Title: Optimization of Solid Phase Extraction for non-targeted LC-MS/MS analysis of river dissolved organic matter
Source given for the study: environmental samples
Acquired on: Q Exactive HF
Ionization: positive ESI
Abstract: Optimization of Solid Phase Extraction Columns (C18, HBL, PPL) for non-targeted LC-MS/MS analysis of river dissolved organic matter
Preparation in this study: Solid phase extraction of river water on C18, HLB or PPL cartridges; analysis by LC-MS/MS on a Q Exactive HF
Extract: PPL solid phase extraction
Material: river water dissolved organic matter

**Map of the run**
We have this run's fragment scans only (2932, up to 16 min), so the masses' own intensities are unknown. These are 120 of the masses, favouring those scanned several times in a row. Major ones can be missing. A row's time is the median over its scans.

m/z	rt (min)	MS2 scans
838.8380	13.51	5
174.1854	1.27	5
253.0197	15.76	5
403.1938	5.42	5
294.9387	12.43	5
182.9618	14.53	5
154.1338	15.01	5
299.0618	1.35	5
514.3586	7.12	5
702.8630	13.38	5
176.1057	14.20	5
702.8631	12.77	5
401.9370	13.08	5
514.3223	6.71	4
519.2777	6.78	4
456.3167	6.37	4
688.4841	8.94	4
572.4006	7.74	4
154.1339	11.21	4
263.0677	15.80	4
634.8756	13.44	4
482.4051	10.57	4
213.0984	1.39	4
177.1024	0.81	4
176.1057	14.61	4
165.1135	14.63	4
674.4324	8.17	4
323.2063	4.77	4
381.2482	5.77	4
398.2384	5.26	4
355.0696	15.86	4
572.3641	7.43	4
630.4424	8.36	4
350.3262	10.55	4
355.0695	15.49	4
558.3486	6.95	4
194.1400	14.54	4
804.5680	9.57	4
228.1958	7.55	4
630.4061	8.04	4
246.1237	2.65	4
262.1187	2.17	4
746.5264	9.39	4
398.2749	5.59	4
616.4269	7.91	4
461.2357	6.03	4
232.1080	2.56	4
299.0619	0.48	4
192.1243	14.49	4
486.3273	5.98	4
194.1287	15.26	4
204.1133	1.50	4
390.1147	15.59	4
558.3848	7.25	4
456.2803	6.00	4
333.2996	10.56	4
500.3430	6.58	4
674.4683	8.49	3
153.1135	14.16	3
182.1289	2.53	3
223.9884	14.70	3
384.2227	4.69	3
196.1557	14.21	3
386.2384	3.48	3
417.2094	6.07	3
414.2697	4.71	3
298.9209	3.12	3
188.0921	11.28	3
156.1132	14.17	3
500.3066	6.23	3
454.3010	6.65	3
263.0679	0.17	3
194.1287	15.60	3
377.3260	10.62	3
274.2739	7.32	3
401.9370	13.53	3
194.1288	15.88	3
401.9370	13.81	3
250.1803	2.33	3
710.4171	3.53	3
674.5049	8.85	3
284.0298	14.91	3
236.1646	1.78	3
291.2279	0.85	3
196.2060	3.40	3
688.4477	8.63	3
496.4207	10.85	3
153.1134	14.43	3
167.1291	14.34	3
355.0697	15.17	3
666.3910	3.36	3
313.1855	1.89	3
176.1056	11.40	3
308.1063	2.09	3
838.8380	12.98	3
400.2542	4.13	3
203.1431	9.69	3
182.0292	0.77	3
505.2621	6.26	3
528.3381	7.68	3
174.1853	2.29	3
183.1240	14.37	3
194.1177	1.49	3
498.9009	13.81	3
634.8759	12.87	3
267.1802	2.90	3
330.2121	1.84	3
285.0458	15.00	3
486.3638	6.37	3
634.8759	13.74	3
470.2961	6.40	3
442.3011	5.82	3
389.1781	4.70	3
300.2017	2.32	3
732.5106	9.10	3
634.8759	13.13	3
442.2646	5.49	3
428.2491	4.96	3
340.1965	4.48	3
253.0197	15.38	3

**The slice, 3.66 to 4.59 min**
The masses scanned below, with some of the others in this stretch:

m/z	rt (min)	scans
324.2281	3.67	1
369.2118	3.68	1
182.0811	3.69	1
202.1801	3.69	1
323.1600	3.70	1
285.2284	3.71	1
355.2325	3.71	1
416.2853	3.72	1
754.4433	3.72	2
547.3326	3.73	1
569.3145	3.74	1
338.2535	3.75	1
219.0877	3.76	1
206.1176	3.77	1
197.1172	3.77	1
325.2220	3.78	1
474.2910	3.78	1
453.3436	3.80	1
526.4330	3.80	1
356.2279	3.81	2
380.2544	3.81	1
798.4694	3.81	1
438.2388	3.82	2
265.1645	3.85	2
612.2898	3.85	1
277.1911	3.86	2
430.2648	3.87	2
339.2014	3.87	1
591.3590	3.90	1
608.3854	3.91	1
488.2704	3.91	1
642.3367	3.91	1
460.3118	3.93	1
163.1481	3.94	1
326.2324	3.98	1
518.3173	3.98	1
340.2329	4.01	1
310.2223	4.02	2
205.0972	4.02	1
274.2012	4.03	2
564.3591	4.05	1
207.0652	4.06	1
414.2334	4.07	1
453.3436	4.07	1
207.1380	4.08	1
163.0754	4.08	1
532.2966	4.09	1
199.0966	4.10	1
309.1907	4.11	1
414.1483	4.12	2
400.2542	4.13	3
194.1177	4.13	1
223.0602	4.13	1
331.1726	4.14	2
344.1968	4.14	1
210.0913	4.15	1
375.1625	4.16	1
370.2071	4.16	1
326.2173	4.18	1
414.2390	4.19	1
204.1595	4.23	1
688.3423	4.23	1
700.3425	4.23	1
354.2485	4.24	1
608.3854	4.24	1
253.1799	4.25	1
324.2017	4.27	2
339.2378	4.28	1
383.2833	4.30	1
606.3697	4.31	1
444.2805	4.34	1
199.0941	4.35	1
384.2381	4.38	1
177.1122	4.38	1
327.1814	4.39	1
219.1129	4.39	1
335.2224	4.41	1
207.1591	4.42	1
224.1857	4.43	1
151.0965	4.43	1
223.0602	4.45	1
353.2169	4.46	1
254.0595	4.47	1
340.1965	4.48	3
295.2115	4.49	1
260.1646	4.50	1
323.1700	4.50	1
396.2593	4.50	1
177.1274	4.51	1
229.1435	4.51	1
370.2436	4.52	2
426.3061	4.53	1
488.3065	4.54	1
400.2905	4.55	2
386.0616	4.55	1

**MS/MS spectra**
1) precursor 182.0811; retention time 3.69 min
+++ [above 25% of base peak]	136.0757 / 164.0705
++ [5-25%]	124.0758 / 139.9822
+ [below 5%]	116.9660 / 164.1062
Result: Composition C9H12NO3+; not identified further.
Peaks:
124.0758: C7H10NO+ (C2H2O2 lost)
136.0757: C8H10NO+ (CH2O2 lost)
164.0705: C9H10NO2+ (H2O lost)

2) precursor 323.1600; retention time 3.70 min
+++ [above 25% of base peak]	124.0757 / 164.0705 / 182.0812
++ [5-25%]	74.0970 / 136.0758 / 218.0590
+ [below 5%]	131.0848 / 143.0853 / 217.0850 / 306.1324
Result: Tentative composition C16H23N2O5+.
Peaks:
74.0970: C4H12N+
124.0757: C7H10NO+
136.0758: C8H10NO+
164.0705: C9H10NO2+
182.0812: C9H12NO3+

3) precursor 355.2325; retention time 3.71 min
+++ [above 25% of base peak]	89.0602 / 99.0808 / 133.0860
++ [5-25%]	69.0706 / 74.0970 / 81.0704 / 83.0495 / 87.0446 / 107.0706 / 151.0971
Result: C16H35O8+; most likely C16H34O8 as [M+H]+. No structure assigned. Class: Organooxygen compounds.
Ranked candidates for C16H34O8 [M+H]+:
CCC(CO)(COCCOCCO)COCCOCCOCCO (in silico), p=0.11
OCCOCCOCCOCCCCOCCOCCOCCO, p=0.05
none of these, p=0.84
Peaks:
69.0706: C5H9+
81.0704: C6H9+
83.0495: C5H7O+
87.0446: C4H7O2+
89.0602: C4H9O2+
99.0808: C6H11O+
107.0706: C4H11O3+
133.0860: C6H13O3+
151.0971: C6H15O4+

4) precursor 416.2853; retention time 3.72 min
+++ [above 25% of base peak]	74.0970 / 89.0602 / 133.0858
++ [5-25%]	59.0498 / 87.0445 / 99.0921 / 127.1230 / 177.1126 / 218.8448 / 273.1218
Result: Tentative composition C18H42NO9+.
Peaks:
59.0498: C3H7O+
87.0445: C4H7O2+
89.0602: C4H9O2+
133.0858: C6H13O3+
177.1126: C8H17O4+

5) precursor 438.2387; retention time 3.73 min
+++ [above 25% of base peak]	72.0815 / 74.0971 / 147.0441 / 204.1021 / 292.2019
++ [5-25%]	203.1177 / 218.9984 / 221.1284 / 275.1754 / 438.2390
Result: Formula C25H31N3O4, ion [M+H]+. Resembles Dicoumaroyl Spermidine (O=C(C=Cc1ccc(O)cc1)NCCCCNCCCNC(=O)C=Cc1ccc(O)cc1) but not peak for peak; possibly an isomer.
Peaks:
72.0815: C4H10N+
147.0441: C9H7O2+
203.1177: C12H15N2O+
204.1021: C12H14NO2+
221.1284: C12H17N2O2+
275.1754: C16H23N2O2+
292.2019: C16H26N3O2+
438.2390: precursor

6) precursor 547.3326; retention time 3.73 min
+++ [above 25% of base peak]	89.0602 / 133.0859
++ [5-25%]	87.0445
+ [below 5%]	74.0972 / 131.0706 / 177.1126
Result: [M+H]+ of C24H50O13, probably dodecaethylene glycol, OCCOCCOCCOCCOCCOCCOCCOCCOCCOCCOCCOCCO. Class: Organooxygen compounds.
Ranked candidates for C24H50O13 [M+H]+:
dodecaethylene glycol, OCCOCCOCCOCCOCCOCCOCCOCCOCCOCCOCCOCCO, p=0.84
none of these, p=0.16
Peaks:
87.0445: C4H7O2+
89.0602: C4H9O2+ (*CCOCCO)
133.0859: C6H13O3+ (*CCOCCOCCO)
177.1126: C8H17O4+ (*CCOCCOCCOCCO)

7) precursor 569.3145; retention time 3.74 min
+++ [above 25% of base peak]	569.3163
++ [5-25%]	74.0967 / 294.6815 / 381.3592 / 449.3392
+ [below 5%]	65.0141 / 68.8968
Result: Elutes with scan 6, and the two masses fit one molecule, C24H50O13, as [M+H]+ there and [M+Na]+ here. The ion is then C24H50NaO13+.

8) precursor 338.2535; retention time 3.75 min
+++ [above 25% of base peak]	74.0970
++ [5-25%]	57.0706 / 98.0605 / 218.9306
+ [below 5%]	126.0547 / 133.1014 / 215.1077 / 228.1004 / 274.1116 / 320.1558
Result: Tentative composition C16H36NO6+.
Peaks:
57.0706: C4H9+
74.0970: C4H12N+
98.0605: C5H8NO+

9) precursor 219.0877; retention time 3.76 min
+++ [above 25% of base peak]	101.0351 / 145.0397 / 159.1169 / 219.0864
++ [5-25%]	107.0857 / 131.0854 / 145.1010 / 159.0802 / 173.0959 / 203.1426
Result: C10H11N4O2+; most likely C10H10N4O2 as [M+H]+. No structure assigned.
Ranked candidates for C10H10N4O2 [M+H]+:
COc1nc(Nc2ccccc2)[nH]c(=O)n1 (in silico), p=0.10
4-methoxy-6-phenoxy-1,3,5-triazin-2-amine, COc1nc(N)nc(Oc2ccccc2)n1, p=0.04
none of these, p=0.86
Peaks:
101.0351: C3H5N2O2+
107.0857: C8H11+
145.0397: C8H5N2O+ (C2H6N2O lost)
159.0802: C9H9N3+•
219.0864: precursor

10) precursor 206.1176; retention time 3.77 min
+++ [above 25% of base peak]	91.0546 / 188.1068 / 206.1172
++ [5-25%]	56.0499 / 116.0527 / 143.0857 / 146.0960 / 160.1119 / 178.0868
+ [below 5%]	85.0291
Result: Composition C12H16NO2+; not identified further.
Peaks:
56.0499: C3H6N+
85.0291: C4H5O2+
91.0546: C7H7+
143.0857: C11H11+ (CH5NO2 lost)
146.0960: C10H12N+ (C2H4O2 lost)
160.1119: C11H14N+ (CH2O2 lost)
178.0868: C10H12NO2+ (C2H4 lost)
188.1068: C12H14NO+ (H2O lost)
206.1172: precursor

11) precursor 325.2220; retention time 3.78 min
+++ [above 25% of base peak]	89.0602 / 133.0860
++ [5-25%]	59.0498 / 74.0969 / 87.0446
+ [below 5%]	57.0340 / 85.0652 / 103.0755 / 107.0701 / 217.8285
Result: C15H33O7+; most likely C15H32O7 as [M+H]+. No structure assigned.
Ranked candidates for C15H32O7 [M+H]+:
OCCCOCCCOCCCOCCOCCOCCO (in silico), p=0.13
CC(O)COC(C)COC(C)COCCOCCOCCO (in silico), p=0.07
none of these, p=0.80
Peaks:
59.0498: C3H7O+
87.0446: C4H7O2+
89.0602: C4H9O2+
133.0860: C6H13O3+

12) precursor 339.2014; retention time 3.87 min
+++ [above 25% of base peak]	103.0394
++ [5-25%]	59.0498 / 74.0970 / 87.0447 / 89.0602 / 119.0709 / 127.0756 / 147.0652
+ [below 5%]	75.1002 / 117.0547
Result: C15H31O8+; most likely C15H30O8 as [M+H]+. No structure assigned.
Peaks:
59.0498: C3H7O+
87.0447: C4H7O2+
89.0602: C4H9O2+
103.0394: C4H7O3+
119.0709: C5H11O3+
127.0756: C7H11O2+
147.0652: C6H11O4+

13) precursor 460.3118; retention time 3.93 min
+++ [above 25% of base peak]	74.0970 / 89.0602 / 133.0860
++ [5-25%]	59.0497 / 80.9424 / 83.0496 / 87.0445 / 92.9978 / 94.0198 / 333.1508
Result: Tentative composition C20H46NO10+.
Peaks:
59.0497: C3H7O+
83.0496: C5H7O+
87.0445: C4H7O2+
89.0602: C4H9O2+
133.0860: C6H13O3+

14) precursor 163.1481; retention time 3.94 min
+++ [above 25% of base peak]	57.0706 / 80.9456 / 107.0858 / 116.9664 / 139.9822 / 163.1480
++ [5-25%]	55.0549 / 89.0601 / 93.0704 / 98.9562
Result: Composition C12H19+; not identified further. Much of the strong signal is not assigned to this ion.

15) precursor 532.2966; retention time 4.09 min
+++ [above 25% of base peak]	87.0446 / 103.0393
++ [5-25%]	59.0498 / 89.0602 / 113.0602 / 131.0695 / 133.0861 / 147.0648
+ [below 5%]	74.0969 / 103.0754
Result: C22H46NO13+; most likely C22H42O13 as [M+NH4]+. No structure assigned.
Ranked candidates for C22H42O13 [M+NH4]+:
COC(=O)CCOCCOCCOCCOCCOCCOCCOCCOCCOCC(=O)O, p=0.21
O=CCOCCOCCOCCOCCOCCOCCOCCOCCOCCOCC(=O)O, p=0.18
COC(=O)COCCOCCOCCOCCOCCOCCOCCOCCOCC(=O)OC, p=0.06
CC(=O)OCCOCCOCCOCCOCCOCCOCCOCCOCCOCC(=O)O, p=0.06
none of these, p=0.49
Peaks:
59.0498: C3H7O+
87.0446: C4H7O2+
89.0602: C4H9O2+
103.0393: C4H7O3+
103.0754: C5H11O2+
113.0602: C6H9O2+
131.0695: C6H11O3+
133.0861: C6H13O3+
147.0648: C6H11O4+

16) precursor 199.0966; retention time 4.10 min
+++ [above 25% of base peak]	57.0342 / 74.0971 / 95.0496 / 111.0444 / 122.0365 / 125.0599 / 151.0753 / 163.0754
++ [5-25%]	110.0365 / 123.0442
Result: Guaifenesin, C10H14O4, [M+H]+, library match (level 2). SMILES COc1ccccc1OCC(O)CO.
Peaks:
57.0342: C3H5O+
95.0496: C6H7O+
110.0365: C6H6O2+•
111.0444: C6H7O2+ (C4H8O2 lost)
122.0365: C7H6O2+•
123.0442: C7H7O2+ (*Oc1ccccc1OC)
125.0599: C7H9O2+ (*Oc1ccccc1OC)
151.0753: C9H11O2+ (CH4O2 lost)
163.0754: C10H11O2+ (2 H2O lost)

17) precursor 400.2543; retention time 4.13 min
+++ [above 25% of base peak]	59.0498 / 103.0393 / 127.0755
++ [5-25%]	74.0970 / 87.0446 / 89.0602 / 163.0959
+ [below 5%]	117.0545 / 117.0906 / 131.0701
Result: C17H38NO9+; most likely C17H34O9 as [M+NH4]+. No structure assigned.
Peaks:
59.0498: C3H7O+
87.0446: C4H7O2+
89.0602: C4H9O2+
103.0393: C4H7O3+
117.0545: C5H9O3+
117.0906: C6H13O2+
127.0755: C7H11O2+
131.0701: C6H11O3+
163.0959: C7H15O4+

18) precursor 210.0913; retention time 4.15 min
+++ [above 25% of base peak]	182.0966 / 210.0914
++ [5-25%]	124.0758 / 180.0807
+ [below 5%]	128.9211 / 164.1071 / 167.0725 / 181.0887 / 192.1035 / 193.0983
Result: Composition C14H12NO+; not identified further. May be an in-source fragment.
Peaks:
180.0807: C13H10N+ (CH2O lost)
181.0887: C13H11N+•
182.0966: C13H12N+ (CO lost)
210.0914: precursor

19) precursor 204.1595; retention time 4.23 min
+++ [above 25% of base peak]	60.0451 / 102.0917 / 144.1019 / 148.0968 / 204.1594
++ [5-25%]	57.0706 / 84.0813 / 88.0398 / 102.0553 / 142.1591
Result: C10H22NO3+; most likely C10H21NO3 as [M+H]+. No structure assigned.
Ranked candidates for C10H21NO3 [M+H]+:
CCCC[N+]([O-])(CCCC)CC(=O)O (in silico), p=0.19
none of these, p=0.81
Peaks:
57.0706: C4H9+
60.0451: C2H6NO+
84.0813: C5H10N+
88.0398: C3H6NO2+
102.0553: C4H8NO2+
102.0917: C5H12NO+
142.1591: C9H20N+ (CH2O3 lost)
144.1019: C7H14NO2+ (C3H8O lost)
148.0968: C6H14NO3+ (C4H8 lost)
204.1594: precursor

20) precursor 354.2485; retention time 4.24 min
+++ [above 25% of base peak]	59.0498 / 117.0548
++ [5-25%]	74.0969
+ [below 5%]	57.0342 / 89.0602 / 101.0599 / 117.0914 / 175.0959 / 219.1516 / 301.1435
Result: C16H36NO7+; most likely C16H32O7 as [M+NH4]+. No structure assigned.
Ranked candidates for C16H32O7 [M+NH4]+:
COCCOCCOCCOCCOCCC(=O)OC(C)(C)C, p=0.18
none of these, p=0.82
Peaks:
59.0498: C3H7O+
89.0602: C4H9O2+
117.0548: C5H9O3+

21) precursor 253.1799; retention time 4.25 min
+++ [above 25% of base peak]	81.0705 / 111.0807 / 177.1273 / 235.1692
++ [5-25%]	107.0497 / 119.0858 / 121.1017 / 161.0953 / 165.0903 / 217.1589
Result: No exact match. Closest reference: 5-hydroxyculmorin, CC1(C)C(O)CCC2(C)C3C(O)CC2(C)C(O)C31 ([M+H-H2O]+ 237.1849), shifted by +15.9949 (+O). Ion formula C15H25O3+. Treat the relationship as a lead only.
Peaks:
81.0705: C6H9+
107.0497: C7H7O+
111.0807: C7H11O+
119.0858: C9H11+
121.1017: C9H13+
165.0903: C10H13O2+ (C5H12O lost)
177.1273: C12H17O+ (C3H8O2 lost)
217.1589: C15H21O+ (2 H2O lost)
235.1692: C15H23O2+ (H2O lost)

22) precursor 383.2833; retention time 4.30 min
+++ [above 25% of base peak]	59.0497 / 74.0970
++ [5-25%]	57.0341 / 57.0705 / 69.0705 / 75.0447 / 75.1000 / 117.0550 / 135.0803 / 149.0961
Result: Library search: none. No confident formula. Fragments with one fitting formula: 149.0961 C10H13O+, 135.0803 C9H11O+, 117.0550 C5H9O3+.

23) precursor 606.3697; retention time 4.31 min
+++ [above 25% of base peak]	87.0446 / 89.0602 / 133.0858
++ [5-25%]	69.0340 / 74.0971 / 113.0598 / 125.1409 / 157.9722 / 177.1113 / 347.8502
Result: C26H56NO14+; most likely C26H52O14 as [M+NH4]+. No structure assigned.
Ranked candidates for C26H52O14 [M+NH4]+:
COC(=O)CCOCCOCCOCCOCCOCCOCCOCCOCCOCCOCCOCCO, p=0.27
OCCOCCOCCOCCOCCOCCOC=COCCOCCOCCOCCOCCOCCO (in silico), p=0.04
CC(=O)OCCOCCOCCOCCOCCOCCOCCOCCOCCOCCOCCOCCO (in silico), p=0.03
none of these, p=0.66
Peaks:
69.0340: C4H5O+
87.0446: C4H7O2+
89.0602: C4H9O2+
113.0598: C6H9O2+
133.0858: C6H13O3+
157.9722: C4NO6+

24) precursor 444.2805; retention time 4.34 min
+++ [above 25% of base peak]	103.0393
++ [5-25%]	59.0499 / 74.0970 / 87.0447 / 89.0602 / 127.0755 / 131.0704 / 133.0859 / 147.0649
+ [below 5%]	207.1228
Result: C19H42NO10+; most likely C19H38O10 as [M+NH4]+. No structure assigned.
Ranked candidates for C19H38O10 [M+NH4]+:
CC(C)(C)OC(=O)COCCOCCOCCOCCOCCOCCOCO (in silico), p=0.16
none of these, p=0.84
Peaks:
59.0499: C3H7O+
87.0447: C4H7O2+
89.0602: C4H9O2+
103.0393: C4H7O3+
127.0755: C7H11O2+
131.0704: C6H11O3+
133.0859: C6H13O3+
147.0649: C6H11O4+
207.1228: C9H19O5+

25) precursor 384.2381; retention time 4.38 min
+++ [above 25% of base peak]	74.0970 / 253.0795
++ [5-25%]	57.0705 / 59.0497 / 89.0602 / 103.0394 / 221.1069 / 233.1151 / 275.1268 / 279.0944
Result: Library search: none. No confident formula. Fragments with one fitting formula: 103.0394 C4H7O3+, 89.0602 C4H9O2+.

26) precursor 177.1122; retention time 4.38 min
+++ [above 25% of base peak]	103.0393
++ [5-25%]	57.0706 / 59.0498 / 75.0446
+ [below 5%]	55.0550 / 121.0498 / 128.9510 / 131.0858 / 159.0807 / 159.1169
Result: C8H17O4+; most likely C8H16O4 as [M+H]+. No structure assigned.
Ranked candidates for C8H16O4 [M+H]+:
(2-butoxyethoxy)acetic acid, CCCCOCCOCC(=O)O, p=0.19
2-butoxyethyl 2-hydroxyacetate, CCCCOCCOC(=O)CO, p=0.03
none of these, p=0.78
Peaks:
57.0706: C4H9+
59.0498: C3H7O+
75.0446: C3H7O2+
103.0393: C4H7O3+ (C4H10O lost)

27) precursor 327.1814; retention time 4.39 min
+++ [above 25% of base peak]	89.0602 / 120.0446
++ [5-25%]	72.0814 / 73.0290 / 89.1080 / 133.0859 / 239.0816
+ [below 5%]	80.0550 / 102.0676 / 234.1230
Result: C18H23N4O2+; most likely C18H22N4O2 as [M+H]+. No structure assigned.
Peaks:
72.0814: C4H10N+
73.0290: C3H5O2+
89.1080: C4H13N2+
120.0446: C7H6NO+
239.0816: C14H11N2O2+ (C4H12N2 lost)

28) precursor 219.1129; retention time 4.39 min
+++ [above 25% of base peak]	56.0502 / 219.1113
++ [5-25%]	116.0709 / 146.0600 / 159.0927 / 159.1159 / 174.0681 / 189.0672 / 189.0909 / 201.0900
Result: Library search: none. No confident formula. Mass differences fit C2H4O2 to 159.0927.

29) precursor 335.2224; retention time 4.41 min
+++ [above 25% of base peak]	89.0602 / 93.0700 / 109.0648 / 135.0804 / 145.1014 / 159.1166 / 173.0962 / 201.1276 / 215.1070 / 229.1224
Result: Tentative composition C20H31O4+.
Peaks:
93.0700: C7H9+
109.0648: C7H9O+
135.0804: C9H11O+
145.1014: C11H13+
159.1166: C12H15+
173.0962: C12H13O+
201.1276: C14H17O+

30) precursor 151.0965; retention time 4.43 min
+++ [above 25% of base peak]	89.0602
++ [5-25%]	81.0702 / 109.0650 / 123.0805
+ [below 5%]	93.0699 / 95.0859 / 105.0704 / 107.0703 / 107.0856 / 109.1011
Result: Composition C6H15O4+; not identified further. May be an in-source fragment.
Peaks:
89.0602: C4H9O2+ (C2H6O2 lost)

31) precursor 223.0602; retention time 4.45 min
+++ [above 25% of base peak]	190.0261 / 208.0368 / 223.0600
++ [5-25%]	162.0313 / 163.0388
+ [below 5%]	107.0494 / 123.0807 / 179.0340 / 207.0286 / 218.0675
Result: C11H11O5+; most likely C11H10O5 as [M+H]+. No structure assigned.
Ranked candidates for C11H10O5 [M+H]+:
Fraxidin, COc1cc2ccc(=O)oc2c(O)c1OC, p=0.06
Isofraxidin, COc1cc2ccc(=O)oc2c(OC)c1O, p=0.05
6-hydroxy-7,8-dimethoxycoumarin, COc1c(O)cc2ccc(=O)oc2c1OC, p=0.03
none of these, p=0.86
Peaks:
107.0494: C7H7O+
123.0807: C8H11O+ (C3O4 lost)
162.0313: C9H6O3+•
163.0388: C9H7O3+ (C2H4O2 lost)
179.0340: C9H7O4+ (C2H4O lost)
190.0261: C10H6O4+•
207.0286: C10H7O5+ (CH4 lost)
208.0368: C10H8O5+•
223.0600: precursor

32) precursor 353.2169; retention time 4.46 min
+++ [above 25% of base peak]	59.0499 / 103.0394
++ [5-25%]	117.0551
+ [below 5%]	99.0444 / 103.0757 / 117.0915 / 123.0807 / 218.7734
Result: Appears at about the same time as scan 26, and the two masses fit one molecule, C8H16O4, as [M+H]+ there and [2M+H]+ here. That would make the ion C16H33O8+.
Peaks:
59.0499: C3H7O+
103.0394: C4H7O3+
117.0551: C5H9O3+

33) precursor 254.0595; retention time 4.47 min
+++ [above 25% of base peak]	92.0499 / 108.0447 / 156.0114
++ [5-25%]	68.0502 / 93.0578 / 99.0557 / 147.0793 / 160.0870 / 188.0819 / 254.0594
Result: C10H12N3O3S+; most likely C10H11N3O3S as [M+H]+. No structure assigned.
Peaks:
68.0502: C4H6N+
92.0499: C6H6N+
93.0578: C6H7N+•
99.0557: C4H7N2O+
108.0447: C6H6NO+
147.0793: C8H9N3+•
156.0114: C6H6NO2S+ (C4H6N2O lost)
160.0870: C9H10N3+ (CH2O3S lost)
188.0819: C10H10N3O+ (H2O2S lost)
254.0594: precursor

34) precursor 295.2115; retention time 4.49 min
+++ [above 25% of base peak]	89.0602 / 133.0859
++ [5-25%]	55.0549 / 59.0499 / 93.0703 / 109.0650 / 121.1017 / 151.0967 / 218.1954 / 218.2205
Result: C14H31O6+; most likely C14H30O6 as [M+H]+. No structure assigned.
Peaks:
55.0549: C4H7+
59.0499: C3H7O+
89.0602: C4H9O2+
93.0703: C7H9+
109.0650: C7H9O+
121.1017: C9H13+
133.0859: C6H13O3+
151.0967: C6H15O4+

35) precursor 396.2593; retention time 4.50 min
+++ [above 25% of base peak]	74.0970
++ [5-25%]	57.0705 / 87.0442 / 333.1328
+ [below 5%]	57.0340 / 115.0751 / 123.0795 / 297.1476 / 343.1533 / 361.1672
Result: Tentative composition C18H38NO8+. Another ion of the same compound would help confirm this.
Peaks:
57.0705: C4H9+
74.0970: C4H12N+
87.0442: C4H7O2+

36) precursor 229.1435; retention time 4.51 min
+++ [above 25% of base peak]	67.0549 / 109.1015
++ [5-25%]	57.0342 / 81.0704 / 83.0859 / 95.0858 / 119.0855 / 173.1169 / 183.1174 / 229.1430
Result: C12H21O4+; most likely C12H20O4 as [M+H]+. No structure assigned.
Peaks:
57.0342: C3H5O+
67.0549: C5H7+
81.0704: C6H9+
83.0859: C6H11+
95.0858: C7H11+
109.1015: C8H13+
119.0855: C9H11+
173.1169: C9H17O3+ (C3H4O lost)
229.1430: precursor

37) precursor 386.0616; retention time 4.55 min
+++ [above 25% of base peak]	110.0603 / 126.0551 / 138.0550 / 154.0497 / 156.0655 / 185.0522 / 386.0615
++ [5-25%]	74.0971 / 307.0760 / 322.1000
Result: C15H14F2N3O5S+; most likely C15H13F2N3O5S as [M+H]+. No structure assigned.
Ranked candidates for C15H13F2N3O5S [M+H]+:
COc1c(CS(=O)(=O)c2nc3ccc(OC(F)F)cc3[nH]2)[nH]ccc1=O (in silico), p=0.18
none of these, p=0.82
Peaks:
126.0551: C6H8NO2+
138.0550: C7H8NO2+
185.0522: C8H7F2N2O+
307.0760: C14H11F2N3O3+•
322.1000: C15H14F2N3O3+ (O2S lost)
386.0615: precursor

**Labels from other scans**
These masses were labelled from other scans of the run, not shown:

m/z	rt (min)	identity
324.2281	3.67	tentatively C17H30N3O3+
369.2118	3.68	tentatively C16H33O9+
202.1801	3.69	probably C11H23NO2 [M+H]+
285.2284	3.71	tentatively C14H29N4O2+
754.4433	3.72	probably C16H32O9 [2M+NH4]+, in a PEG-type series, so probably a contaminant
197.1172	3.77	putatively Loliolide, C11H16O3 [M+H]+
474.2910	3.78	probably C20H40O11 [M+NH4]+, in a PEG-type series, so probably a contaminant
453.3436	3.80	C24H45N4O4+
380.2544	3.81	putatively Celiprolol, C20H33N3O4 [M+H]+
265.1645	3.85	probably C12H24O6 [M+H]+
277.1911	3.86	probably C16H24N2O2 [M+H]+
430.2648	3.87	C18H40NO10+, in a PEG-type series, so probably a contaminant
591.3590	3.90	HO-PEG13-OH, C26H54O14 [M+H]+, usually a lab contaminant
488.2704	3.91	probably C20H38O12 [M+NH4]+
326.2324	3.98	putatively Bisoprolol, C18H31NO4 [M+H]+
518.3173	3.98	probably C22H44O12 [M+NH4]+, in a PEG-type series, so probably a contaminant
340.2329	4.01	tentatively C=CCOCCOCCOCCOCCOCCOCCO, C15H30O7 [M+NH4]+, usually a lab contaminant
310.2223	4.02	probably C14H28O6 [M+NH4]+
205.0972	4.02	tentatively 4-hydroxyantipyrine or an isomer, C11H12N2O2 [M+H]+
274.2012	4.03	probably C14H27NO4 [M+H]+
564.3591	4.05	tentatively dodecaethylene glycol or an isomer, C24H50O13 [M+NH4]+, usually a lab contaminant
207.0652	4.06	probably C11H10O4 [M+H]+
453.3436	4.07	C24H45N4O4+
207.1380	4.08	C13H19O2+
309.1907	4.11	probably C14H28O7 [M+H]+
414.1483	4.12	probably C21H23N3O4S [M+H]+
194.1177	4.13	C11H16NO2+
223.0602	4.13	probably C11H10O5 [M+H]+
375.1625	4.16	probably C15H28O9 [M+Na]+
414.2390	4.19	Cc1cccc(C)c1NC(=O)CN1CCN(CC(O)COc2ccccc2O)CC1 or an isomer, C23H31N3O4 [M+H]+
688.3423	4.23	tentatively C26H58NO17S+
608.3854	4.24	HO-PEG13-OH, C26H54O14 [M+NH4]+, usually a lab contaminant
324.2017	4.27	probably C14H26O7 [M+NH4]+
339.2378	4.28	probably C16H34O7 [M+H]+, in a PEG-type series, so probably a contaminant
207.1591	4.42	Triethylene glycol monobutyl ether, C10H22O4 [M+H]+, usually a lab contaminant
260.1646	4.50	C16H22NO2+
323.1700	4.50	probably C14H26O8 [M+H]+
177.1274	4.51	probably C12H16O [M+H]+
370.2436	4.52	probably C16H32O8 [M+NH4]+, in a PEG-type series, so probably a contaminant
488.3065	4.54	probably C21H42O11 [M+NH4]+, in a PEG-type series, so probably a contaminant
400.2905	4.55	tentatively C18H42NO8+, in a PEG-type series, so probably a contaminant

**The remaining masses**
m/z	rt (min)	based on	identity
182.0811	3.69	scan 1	C9H12NO3+
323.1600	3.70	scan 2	tentatively C16H23N2O5+
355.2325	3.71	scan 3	probably C16H34O8 [M+H]+
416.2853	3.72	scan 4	tentatively C18H42NO9+
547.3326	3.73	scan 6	likely dodecaethylene glycol, C24H50O13 [M+H]+, usually a lab contaminant
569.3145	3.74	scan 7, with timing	probably [M+Na]+ of the molecule that gives 547.3326 (likely dodecaethylene glycol), usually a lab contaminant
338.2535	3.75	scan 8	tentatively C16H36NO6+
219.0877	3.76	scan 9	probably C10H10N4O2 [M+H]+
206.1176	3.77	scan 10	C12H16NO2+
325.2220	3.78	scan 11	probably C15H32O7 [M+H]+
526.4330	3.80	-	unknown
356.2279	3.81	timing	probably [M+NH4]+ of the molecule that gives 339.2014 (C15H30O8)
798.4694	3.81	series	likely an ethoxylated polymer, one of a series 44.026 Da apart in neutral mass
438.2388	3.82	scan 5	tentatively Dicoumaroyl Spermidine or an isomer, C25H31N3O4 [M+H]+
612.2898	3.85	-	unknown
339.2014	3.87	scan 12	probably C15H30O8 [M+H]+
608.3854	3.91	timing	probably [M+NH4]+ of the molecule that gives 591.3590 (HO-PEG13-OH), usually a lab contaminant
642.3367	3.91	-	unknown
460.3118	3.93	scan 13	tentatively C20H46NO10+
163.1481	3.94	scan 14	probably C12H19+ (the spectrum may be mixed)
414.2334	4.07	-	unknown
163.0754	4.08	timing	probably [M+H-2H2O]+ of the molecule that gives 199.0966 (putatively Guaifenesin)
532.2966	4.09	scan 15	probably C22H42O13 [M+NH4]+
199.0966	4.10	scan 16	putatively Guaifenesin, C10H14O4 [M+H]+
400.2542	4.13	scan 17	probably C17H34O9 [M+NH4]+, in a PEG-type series, so probably a contaminant
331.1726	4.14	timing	probably [M+Na]+ of the molecule that gives 309.1907 (C14H28O7)
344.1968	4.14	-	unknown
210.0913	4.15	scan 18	C14H12NO+
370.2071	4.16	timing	probably [M+NH4]+ of the molecule that gives 375.1625 (C15H28O9)
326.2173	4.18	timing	probably [M+NH4]+ of the molecule that gives 309.1907 (C14H28O7)
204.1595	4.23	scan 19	probably C10H21NO3 [M+H]+
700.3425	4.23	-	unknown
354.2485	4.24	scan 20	probably C16H32O7 [M+NH4]+
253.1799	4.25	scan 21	C15H25O3+
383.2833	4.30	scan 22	unknown
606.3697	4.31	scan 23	probably C26H52O14 [M+NH4]+, in a PEG-type series, so probably a contaminant
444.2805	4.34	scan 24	probably C19H38O10 [M+NH4]+, in a PEG-type series, so probably a contaminant
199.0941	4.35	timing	probably [M+Na]+ of the molecule that gives 177.1122 (C8H16O4)
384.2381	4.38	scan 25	unknown
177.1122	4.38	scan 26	probably C8H16O4 [M+H]+
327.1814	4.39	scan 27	probably C18H22N4O2 [M+H]+
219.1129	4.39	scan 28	unknown
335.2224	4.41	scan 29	tentatively C20H31O4+
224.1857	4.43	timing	probably [M+NH4]+ of the molecule that gives 207.1591 (Triethylene glycol monobutyl ether), usually a lab contaminant
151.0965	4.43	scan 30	C6H15O4+
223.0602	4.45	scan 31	probably C11H10O5 [M+H]+
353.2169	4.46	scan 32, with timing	probably [2M+H]+ of the molecule that gives 177.1122 (C8H16O4)
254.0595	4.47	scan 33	probably C10H11N3O3S [M+H]+
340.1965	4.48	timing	probably [M+NH4]+ of the molecule that gives 323.1700 (C14H26O8)
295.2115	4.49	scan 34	probably C14H30O6 [M+H]+, in a PEG-type series, so probably a contaminant
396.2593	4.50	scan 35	tentatively C18H38NO8+
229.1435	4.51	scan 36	probably C12H20O4 [M+H]+
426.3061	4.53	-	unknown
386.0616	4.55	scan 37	probably C15H13F2N3O5S [M+H]+

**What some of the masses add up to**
- At 3.73 min, 2 masses probably come from one molecule, likely dodecaethylene glycol (C24H50O13), usually a lab contaminant: 547.3326 [M+H]+ and 569.3145 [M+Na]+.
- At 3.87 min, 2 masses probably come from one molecule, C15H30O8: 339.2014 [M+H]+ and 356.2279 [M+NH4]+.
- At 3.90 min, 2 masses probably come from one molecule, HO-PEG13-OH (C26H54O14), usually a lab contaminant: 591.3590 [M+H]+ and 608.3854 [M+NH4]+.
- At 4.10 min, 2 masses probably come from one molecule, putatively Guaifenesin (C10H14O4): 199.0966 [M+H]+ and 163.0754 [M+H-2H2O]+.
- At 4.11 min, 3 masses probably come from one molecule, C14H28O7: 309.1907 [M+H]+, 331.1726 [M+Na]+ and 326.2173 [M+NH4]+.
- At 4.16 min, 2 masses probably come from one molecule, C15H28O9: 375.1625 [M+Na]+ and 370.2071 [M+NH4]+.
- At 4.38 min, 3 masses probably come from one molecule, C8H16O4: 177.1122 [M+H]+, 199.0941 [M+Na]+ and 353.2169 [2M+H]+.
- At 4.42 min, 2 masses probably come from one molecule, Triethylene glycol monobutyl ether (C10H22O4), usually a lab contaminant: 207.1591 [M+H]+ and 224.1857 [M+NH4]+.
- At 4.50 min, 2 masses probably come from one molecule, C14H26O8: 323.1700 [M+H]+ and 340.1965 [M+NH4]+.